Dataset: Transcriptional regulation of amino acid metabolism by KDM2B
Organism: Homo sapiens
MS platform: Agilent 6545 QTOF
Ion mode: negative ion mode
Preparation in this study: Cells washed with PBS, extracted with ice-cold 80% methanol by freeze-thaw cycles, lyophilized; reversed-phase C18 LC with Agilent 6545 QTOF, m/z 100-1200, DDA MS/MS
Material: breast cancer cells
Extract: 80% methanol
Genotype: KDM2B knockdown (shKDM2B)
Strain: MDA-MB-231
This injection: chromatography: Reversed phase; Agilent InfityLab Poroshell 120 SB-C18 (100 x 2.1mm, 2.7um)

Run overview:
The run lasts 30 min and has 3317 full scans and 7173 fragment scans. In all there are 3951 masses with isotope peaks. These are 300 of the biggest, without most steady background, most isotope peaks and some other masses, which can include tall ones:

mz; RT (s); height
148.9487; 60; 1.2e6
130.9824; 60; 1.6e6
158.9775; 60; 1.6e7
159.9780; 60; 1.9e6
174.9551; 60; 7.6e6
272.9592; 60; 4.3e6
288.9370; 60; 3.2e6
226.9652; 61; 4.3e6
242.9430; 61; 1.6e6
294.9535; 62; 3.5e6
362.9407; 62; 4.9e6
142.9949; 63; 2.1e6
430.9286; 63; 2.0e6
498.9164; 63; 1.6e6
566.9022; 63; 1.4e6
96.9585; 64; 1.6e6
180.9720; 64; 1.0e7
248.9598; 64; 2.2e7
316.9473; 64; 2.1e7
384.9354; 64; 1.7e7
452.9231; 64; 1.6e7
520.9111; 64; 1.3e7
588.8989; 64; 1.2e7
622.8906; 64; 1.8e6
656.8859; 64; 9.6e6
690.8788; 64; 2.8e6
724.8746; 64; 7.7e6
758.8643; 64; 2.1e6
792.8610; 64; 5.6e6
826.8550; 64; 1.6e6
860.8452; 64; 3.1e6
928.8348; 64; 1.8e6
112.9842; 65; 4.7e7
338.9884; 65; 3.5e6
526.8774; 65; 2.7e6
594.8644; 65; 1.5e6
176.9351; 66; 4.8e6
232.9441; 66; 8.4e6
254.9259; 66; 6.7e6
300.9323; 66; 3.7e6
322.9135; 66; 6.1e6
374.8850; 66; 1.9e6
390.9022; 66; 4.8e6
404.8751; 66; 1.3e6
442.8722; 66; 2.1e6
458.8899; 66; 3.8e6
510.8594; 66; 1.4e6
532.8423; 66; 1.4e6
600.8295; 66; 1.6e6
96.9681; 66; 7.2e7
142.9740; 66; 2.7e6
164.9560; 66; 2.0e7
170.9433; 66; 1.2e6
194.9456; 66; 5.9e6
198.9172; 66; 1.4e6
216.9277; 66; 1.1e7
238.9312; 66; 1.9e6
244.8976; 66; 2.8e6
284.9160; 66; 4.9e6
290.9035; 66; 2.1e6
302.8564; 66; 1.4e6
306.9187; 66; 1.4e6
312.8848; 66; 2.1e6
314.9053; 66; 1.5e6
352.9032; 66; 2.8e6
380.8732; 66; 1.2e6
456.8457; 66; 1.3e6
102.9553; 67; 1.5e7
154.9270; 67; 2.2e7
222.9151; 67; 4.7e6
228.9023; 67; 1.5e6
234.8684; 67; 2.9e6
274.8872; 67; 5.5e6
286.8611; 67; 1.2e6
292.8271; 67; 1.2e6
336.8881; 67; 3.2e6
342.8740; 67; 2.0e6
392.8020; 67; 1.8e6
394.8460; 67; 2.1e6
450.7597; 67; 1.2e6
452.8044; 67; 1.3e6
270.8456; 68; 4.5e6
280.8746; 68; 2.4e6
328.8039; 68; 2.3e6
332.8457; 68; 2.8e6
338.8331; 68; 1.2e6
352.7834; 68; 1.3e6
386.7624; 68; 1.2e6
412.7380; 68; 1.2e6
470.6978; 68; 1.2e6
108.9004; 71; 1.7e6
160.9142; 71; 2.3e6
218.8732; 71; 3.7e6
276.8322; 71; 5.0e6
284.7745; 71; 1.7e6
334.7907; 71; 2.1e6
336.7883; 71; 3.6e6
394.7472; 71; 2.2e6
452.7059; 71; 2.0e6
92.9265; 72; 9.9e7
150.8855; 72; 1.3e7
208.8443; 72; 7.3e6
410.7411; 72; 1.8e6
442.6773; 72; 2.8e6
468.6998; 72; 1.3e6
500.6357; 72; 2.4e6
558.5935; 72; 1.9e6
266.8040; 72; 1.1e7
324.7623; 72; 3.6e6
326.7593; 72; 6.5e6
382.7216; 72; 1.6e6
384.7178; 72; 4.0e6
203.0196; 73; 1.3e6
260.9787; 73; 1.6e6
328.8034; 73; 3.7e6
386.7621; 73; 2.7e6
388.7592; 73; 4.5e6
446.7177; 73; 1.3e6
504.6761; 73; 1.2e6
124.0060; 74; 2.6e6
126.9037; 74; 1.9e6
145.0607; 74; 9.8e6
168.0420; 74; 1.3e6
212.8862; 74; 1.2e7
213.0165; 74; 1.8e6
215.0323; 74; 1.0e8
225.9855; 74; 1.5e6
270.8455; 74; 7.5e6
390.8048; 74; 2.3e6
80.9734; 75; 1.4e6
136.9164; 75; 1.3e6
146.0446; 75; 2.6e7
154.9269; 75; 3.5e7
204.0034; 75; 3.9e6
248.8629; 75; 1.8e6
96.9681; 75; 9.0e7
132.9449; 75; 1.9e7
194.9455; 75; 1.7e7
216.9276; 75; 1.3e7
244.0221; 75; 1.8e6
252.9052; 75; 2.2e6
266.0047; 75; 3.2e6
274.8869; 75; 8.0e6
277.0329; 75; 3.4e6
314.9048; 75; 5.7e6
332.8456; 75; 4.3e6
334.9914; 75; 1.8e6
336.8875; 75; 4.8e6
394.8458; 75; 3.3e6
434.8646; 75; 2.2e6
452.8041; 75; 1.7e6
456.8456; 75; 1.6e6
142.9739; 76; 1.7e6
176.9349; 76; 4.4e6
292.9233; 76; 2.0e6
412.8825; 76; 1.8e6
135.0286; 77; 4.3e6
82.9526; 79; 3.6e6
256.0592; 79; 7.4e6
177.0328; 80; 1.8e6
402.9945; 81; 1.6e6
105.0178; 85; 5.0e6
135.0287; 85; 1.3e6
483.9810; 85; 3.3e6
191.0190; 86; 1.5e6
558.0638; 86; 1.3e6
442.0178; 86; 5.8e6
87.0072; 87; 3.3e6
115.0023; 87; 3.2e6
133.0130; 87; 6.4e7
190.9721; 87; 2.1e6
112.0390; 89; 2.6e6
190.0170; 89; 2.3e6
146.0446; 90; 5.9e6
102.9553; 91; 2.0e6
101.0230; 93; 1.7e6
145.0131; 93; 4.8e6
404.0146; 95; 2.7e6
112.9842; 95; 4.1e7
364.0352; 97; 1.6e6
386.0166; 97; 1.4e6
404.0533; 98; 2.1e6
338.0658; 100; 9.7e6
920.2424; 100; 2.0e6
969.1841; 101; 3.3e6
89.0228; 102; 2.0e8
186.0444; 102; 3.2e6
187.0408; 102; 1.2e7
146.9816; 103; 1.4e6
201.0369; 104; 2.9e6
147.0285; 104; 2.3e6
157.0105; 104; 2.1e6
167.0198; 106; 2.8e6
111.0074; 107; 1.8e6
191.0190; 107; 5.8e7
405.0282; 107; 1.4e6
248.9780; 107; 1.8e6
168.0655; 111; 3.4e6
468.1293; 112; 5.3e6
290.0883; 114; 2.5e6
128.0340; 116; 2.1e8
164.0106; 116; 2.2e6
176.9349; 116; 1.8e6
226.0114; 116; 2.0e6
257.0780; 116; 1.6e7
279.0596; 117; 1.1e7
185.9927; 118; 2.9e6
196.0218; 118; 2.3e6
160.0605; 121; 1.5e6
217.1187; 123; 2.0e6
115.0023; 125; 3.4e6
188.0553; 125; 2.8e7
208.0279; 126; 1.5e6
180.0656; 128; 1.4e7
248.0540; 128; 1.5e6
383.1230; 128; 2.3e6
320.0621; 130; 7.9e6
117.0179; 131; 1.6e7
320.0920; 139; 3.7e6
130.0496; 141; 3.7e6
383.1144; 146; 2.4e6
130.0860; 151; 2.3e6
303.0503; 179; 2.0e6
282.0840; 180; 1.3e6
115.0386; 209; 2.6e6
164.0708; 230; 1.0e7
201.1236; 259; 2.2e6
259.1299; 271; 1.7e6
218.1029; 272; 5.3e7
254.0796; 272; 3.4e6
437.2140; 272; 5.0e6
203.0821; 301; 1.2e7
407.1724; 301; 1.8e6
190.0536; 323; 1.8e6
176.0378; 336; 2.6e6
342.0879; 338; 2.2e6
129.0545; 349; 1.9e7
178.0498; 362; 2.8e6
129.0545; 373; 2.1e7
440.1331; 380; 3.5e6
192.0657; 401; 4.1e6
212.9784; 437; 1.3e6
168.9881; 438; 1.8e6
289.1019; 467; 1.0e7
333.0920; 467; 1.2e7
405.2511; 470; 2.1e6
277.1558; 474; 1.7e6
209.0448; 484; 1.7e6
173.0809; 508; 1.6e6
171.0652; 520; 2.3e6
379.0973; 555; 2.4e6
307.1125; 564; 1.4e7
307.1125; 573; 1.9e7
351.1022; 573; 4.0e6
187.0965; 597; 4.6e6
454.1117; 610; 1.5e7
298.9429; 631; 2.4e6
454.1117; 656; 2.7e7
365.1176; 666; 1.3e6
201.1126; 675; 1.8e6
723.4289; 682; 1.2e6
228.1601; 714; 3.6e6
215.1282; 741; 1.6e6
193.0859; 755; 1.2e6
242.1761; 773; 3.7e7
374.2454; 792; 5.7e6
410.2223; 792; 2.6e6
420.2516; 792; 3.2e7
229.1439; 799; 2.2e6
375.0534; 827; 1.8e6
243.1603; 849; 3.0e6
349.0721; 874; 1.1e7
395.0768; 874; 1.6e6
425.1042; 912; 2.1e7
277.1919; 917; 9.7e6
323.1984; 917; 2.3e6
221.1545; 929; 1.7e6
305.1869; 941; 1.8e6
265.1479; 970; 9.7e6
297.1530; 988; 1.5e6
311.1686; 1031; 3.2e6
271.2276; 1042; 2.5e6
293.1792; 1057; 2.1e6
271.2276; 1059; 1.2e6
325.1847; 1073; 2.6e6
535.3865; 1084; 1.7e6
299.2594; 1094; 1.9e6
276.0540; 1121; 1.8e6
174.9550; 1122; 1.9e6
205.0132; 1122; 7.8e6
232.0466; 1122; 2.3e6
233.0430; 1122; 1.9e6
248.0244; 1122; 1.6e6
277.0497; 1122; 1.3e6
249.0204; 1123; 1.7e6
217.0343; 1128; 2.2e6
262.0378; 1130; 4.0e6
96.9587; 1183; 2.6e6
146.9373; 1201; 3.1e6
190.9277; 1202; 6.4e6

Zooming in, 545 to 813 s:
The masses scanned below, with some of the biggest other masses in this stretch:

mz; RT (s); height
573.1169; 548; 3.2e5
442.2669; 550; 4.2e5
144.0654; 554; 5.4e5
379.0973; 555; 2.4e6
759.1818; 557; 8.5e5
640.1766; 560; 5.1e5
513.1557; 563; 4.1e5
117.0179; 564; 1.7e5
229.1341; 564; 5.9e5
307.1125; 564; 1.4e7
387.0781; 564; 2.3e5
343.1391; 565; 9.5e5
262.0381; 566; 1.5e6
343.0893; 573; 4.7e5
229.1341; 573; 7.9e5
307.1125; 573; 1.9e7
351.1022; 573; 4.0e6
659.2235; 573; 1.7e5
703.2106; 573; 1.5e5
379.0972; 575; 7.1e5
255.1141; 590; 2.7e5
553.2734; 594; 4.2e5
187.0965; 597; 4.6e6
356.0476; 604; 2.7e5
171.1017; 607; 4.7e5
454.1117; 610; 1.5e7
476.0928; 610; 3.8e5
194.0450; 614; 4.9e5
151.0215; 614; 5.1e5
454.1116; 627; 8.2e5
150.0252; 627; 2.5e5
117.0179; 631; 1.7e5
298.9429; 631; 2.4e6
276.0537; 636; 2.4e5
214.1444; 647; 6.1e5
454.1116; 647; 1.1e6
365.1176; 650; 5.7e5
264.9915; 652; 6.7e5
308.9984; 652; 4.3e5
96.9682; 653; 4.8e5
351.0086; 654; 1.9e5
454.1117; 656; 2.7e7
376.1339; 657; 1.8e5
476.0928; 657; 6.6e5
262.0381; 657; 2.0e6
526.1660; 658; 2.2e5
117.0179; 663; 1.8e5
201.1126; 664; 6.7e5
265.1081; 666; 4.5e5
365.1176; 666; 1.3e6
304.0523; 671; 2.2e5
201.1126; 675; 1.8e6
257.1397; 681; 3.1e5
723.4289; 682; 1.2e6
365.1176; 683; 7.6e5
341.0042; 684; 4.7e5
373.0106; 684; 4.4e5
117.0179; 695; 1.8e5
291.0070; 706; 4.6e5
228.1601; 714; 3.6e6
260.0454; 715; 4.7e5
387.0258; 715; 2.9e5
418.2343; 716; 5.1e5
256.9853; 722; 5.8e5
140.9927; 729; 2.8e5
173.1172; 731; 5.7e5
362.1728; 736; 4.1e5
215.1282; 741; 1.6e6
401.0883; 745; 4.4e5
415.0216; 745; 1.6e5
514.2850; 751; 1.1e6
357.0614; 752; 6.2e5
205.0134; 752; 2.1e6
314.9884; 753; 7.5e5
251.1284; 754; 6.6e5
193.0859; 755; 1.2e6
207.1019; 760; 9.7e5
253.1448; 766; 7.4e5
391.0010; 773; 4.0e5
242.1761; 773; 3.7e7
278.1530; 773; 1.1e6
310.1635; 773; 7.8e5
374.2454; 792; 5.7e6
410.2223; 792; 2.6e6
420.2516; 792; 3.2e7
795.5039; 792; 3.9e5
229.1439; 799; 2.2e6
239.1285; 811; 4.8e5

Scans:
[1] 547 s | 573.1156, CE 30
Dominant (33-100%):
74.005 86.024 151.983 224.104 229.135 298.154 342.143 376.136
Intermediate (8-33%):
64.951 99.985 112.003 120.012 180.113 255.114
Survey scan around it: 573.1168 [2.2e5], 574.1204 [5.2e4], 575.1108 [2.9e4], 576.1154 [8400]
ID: Unassigned.

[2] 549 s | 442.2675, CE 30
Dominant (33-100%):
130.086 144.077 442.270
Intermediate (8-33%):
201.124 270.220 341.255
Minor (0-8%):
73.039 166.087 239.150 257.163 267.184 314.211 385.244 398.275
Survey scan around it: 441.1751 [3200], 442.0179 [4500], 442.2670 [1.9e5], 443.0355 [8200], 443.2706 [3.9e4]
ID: Mass differences fit CO2 to 398.275.

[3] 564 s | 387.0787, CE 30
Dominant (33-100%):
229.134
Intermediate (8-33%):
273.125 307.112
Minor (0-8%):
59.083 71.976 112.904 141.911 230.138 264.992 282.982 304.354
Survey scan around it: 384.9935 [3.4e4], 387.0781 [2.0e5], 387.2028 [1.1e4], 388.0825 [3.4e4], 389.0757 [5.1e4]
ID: Ion formula probably C16H20ClN2O5S-. Another ion of the same compound would help confirm this.

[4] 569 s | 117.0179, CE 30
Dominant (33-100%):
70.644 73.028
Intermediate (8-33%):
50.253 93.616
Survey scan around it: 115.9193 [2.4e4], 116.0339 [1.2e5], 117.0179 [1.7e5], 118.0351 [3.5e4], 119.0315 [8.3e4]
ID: Likely inorganic or metal-containing ion. A better scan would help confirm this.

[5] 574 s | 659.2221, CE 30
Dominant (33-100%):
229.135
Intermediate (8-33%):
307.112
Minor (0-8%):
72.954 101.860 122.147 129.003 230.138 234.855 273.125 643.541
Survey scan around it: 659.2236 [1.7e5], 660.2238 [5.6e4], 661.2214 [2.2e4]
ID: Ranked ion formulas (unconfirmed): C28H40N2O14P- 0.12.

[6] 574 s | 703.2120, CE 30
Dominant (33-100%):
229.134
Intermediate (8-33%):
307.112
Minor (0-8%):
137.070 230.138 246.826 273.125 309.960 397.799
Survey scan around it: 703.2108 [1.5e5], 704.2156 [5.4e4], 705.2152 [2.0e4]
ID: Composition C32H39N4O10S2-; not identified further. Another ion of the same compound would help confirm this.

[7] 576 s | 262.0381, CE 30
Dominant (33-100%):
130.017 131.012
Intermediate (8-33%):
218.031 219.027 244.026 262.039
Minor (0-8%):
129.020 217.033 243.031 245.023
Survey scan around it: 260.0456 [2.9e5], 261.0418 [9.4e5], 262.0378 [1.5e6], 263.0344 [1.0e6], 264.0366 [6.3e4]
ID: Likely metal adduct ion.

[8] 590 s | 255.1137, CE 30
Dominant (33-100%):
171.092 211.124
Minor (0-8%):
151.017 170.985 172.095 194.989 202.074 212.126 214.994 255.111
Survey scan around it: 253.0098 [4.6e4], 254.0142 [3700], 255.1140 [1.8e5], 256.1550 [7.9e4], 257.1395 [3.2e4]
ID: Likely formula C15H16N2O2 ([M-H]-, ion C15H15N2O2-).

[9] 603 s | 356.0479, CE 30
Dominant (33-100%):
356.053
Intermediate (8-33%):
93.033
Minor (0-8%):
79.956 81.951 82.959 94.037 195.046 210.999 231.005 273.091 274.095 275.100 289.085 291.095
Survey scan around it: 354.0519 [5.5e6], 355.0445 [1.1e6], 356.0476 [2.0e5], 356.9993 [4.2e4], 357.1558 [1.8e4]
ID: Ranked ion formulas (unconfirmed): C14H15ClN3O4S- 0.11.

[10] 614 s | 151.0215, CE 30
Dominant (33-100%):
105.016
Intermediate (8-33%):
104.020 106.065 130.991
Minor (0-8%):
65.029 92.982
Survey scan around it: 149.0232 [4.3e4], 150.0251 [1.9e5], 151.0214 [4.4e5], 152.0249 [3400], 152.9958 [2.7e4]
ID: Mass differences fit CH2O2 to 105.016.

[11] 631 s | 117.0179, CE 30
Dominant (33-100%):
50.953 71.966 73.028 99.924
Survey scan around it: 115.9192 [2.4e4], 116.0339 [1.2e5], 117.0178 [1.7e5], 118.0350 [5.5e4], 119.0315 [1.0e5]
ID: Likely inorganic or metal-containing ion.

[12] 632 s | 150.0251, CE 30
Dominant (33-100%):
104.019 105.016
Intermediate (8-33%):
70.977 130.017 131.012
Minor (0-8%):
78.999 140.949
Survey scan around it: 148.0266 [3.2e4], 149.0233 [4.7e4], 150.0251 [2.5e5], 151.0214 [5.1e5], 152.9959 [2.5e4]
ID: Mass differences fit HF to 130.017, CH2O2 to 104.019.

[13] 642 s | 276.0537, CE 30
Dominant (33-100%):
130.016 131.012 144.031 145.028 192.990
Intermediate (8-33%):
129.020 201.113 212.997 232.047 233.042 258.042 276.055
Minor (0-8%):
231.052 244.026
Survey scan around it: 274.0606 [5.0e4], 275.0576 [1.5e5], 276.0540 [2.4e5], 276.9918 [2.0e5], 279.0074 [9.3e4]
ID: Mass differences fit H2O to 258.042. Ranked ion formulas (unconfirmed): C13H11ClN3O2- 0.25.

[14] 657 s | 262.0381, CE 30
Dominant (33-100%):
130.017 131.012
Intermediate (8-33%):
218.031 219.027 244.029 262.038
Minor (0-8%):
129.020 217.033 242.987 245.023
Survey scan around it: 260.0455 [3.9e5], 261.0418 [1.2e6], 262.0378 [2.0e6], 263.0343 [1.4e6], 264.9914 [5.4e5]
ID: Likely metal adduct ion.

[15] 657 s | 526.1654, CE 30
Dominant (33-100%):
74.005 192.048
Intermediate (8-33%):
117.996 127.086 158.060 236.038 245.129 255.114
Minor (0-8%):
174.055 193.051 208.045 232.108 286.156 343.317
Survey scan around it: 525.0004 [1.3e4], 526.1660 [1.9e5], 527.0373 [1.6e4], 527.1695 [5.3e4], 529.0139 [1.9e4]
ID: Likely formula C26H29N3O7S ([M-H]-, ion C26H28N3O7S-).
Fragment ions: 117.996 C3H4NO2S-; 127.086 C6H11N2O-; 158.060 C10H8NO-; 174.055 C10H8NO2-; 192.048 C10H10NOS-; 208.045 C6H10NO7-; 232.108 C12H14N3O2-

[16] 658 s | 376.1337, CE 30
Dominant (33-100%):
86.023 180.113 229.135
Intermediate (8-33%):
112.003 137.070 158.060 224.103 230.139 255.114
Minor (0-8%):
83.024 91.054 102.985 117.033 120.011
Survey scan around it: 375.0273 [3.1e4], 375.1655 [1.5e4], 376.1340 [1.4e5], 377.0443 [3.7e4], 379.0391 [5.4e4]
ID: Not annotated.

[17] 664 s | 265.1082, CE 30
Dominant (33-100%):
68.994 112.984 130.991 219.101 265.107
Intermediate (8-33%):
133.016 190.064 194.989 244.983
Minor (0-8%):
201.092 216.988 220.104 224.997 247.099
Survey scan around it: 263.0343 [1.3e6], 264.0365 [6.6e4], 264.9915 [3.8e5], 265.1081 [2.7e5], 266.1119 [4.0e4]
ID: Ion formula probably C14H17O5-. Much of the strong signal is not assigned to this ion. The spectrum may be mixed.

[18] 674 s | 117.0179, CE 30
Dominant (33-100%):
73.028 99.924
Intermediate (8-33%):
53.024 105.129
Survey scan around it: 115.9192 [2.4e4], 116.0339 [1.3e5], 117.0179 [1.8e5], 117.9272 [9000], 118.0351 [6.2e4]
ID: Likely formula C4H6O4 ([M-H]-, ion C4H5O4-).
Fragment ions: 73.028 C3H5O2-
Ranked candidates for C4H6O4 [M-H]-: 0.09 Methylmalonic acid, CC(C(=O)O)C(=O)O; 0.03 Succinic acid, O=C(O)CCC(=O)O; 0.88 other

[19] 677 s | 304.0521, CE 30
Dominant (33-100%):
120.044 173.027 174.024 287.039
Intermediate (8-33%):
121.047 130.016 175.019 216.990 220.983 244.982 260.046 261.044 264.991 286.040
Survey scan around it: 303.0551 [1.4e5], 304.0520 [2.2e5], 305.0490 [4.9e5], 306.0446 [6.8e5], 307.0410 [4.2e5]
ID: Mass differences fit H2O to 286.040, HNCO to 261.044.

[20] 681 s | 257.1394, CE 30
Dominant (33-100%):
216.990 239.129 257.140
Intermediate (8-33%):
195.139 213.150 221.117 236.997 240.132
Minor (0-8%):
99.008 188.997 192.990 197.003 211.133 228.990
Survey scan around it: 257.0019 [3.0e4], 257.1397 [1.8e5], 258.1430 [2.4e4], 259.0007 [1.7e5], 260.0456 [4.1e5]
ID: Mass differences fit 2 H2O to 221.117.

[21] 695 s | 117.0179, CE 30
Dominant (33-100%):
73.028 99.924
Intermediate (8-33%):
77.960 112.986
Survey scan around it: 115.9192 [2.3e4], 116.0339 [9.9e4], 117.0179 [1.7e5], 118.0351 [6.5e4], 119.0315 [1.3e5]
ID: Likely inorganic or metal-containing ion.

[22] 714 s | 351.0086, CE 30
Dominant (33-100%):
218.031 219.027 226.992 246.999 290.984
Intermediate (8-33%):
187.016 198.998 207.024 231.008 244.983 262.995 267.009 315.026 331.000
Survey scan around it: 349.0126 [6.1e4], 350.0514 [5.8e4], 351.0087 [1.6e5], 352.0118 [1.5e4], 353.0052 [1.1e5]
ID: Mass differences fit HF to 331.000, C2H4O2 to 290.984.

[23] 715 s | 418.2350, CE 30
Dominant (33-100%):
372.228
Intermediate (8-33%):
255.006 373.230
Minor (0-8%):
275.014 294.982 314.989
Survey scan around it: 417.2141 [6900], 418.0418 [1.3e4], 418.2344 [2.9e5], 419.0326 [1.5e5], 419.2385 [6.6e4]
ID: Ranked ion formulas (unconfirmed): C20H37NO6P- 0.11.

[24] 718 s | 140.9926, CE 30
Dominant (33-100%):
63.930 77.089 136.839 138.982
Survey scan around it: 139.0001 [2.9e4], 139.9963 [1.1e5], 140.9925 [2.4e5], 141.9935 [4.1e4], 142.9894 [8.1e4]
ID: Likely inorganic or metal-containing ion.

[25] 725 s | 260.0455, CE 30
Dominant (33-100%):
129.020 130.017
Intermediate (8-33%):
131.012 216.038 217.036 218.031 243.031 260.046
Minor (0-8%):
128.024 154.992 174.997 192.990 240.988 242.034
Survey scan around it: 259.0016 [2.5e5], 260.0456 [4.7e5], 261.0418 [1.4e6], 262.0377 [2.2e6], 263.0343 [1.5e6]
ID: Unknown.

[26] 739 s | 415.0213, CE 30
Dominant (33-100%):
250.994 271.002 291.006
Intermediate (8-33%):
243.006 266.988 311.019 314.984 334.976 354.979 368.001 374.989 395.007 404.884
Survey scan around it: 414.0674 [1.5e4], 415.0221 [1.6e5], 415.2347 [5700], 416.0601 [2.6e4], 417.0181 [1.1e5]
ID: Ranked ion formulas (unconfirmed): C16H10F3N2O6S- 0.19.

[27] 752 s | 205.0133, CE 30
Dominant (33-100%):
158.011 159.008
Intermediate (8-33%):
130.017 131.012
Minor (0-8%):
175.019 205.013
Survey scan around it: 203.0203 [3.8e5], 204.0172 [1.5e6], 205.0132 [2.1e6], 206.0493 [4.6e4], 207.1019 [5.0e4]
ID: Ion formula probably C10H5O5-. Another ion of the same compound would help confirm this.

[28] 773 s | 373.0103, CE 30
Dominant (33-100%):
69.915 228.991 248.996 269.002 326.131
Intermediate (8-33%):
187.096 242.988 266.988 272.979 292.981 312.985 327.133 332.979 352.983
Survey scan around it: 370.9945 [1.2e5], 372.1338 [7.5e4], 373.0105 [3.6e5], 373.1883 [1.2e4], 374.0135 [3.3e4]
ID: Mass differences fit C2H4O2 to 312.985.

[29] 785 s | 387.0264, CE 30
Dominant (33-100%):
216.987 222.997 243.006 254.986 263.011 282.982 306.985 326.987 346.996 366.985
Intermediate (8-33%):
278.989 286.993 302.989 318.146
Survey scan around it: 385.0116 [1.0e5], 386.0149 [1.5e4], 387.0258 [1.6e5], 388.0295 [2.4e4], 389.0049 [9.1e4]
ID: Ranked ion formulas (unconfirmed): C15H10F3N2O5S- 0.12.

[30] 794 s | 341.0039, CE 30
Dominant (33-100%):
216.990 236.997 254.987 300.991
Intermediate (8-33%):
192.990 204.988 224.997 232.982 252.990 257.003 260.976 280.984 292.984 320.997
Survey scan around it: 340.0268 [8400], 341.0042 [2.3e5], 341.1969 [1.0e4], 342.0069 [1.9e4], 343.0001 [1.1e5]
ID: Likely metal adduct ion.

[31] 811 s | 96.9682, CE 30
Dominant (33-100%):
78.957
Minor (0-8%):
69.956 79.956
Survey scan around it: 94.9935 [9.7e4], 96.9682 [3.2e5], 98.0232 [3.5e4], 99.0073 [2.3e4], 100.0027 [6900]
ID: Likely inorganic or metal-containing ion.

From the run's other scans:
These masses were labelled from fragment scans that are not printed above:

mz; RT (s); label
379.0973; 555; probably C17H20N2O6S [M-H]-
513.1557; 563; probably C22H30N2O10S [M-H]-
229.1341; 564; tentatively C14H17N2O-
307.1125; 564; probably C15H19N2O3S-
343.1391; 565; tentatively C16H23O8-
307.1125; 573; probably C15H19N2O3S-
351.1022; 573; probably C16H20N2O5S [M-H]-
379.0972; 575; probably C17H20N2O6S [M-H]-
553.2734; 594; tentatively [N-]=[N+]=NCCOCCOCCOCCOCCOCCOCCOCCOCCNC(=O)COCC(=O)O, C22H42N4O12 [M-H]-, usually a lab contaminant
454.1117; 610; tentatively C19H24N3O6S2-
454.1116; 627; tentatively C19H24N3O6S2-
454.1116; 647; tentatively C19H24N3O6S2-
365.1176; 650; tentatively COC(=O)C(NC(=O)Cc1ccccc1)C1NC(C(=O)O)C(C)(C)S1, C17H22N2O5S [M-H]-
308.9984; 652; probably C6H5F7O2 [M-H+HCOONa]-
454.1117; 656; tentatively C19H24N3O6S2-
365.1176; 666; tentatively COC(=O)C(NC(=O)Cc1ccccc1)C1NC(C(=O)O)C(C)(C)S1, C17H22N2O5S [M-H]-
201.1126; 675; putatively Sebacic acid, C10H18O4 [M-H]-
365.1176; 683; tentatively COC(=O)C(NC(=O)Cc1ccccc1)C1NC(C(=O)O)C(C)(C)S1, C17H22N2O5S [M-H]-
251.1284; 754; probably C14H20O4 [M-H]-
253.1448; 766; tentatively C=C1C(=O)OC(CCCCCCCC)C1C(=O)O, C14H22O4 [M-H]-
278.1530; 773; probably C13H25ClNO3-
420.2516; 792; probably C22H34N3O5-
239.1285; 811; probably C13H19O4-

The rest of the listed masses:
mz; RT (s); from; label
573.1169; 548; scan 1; no label
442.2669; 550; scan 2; no label
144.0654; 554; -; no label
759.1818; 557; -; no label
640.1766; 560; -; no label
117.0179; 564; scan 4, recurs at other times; probably an inorganic or metal-containing ion (perhaps background, or a peak's tail)
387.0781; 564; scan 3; tentatively C16H20ClN2O5S-
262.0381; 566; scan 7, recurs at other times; probably a metal adduct ion (perhaps background, or a peak's tail)
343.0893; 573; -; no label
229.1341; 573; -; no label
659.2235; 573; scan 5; no label
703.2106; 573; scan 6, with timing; probably [2M-H]- of the molecule that gives 351.1022 (C16H20N2O5S)
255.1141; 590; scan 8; probably C15H16N2O2 [M-H]-
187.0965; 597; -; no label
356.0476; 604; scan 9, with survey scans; probably an isotope peak of 353.0493
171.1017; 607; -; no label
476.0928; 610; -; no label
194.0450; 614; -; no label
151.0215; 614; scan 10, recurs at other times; no label (perhaps background, or a peak's tail)
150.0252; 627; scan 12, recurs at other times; no label (perhaps background, or a peak's tail)
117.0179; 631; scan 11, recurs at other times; probably an inorganic or metal-containing ion (perhaps background, or a peak's tail)
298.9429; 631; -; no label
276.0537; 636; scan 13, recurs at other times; no label (perhaps background, or a peak's tail)
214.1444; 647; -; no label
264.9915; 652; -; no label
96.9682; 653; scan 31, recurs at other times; probably an inorganic or metal-containing ion (perhaps background, or a peak's tail)
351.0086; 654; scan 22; no label
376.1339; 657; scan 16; no label
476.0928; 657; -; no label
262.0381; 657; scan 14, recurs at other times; probably a metal adduct ion (perhaps background, or a peak's tail)
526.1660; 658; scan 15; probably C26H29N3O7S [M-H]-
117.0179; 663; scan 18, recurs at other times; probably C4H6O4 [M-H]- (perhaps background, or a peak's tail)
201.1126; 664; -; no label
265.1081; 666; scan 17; tentatively C14H17O5- (the spectrum may be mixed)
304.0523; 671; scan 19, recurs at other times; no label (perhaps background, or a peak's tail)
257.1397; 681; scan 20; no label
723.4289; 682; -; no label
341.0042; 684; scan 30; probably a metal adduct ion
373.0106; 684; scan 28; no label
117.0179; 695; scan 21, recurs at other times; probably an inorganic or metal-containing ion (perhaps background, or a peak's tail)
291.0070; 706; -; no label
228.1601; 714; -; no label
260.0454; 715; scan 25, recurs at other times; no label (perhaps background, or a peak's tail)
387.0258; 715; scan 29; no label
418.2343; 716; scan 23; no label
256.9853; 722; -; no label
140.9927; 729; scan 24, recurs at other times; probably an inorganic or metal-containing ion (perhaps background, or a peak's tail)
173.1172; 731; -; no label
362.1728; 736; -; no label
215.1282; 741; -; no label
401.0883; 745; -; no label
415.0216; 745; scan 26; no label
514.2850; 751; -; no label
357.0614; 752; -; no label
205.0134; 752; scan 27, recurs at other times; tentatively C10H5O5- (perhaps background, or a peak's tail)
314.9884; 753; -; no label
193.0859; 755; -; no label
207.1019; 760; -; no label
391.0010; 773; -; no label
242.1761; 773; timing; probably [M-H]- of the molecule that gives 278.1530 (C13H25NO3)
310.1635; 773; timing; probably [M-H+HCOONa]- of the molecule that gives 278.1530 (C13H25NO3)
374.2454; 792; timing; probably [M-H]- of the molecule that gives 420.2516 (C21H33N3O3)
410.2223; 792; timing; probably [M+Cl]- of the molecule that gives 420.2516 (C21H33N3O3)
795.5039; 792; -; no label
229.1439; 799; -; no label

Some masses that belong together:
- At 573 s, 2 masses probably come from one molecule, C16H20N2O5S: 351.1022 [M-H]- and 703.2106 [2M-H]-.
- At 773 s, 3 masses probably come from one molecule, C13H25NO3: 278.1530 [M+Cl]-, 242.1761 [M-H]- and 310.1635 [M-H+HCOONa]-.
- At 792 s, 3 masses probably come from one molecule, C21H33N3O3: 420.2516 [M+HCOO]-, 374.2454 [M-H]- and 410.2223 [M+Cl]-.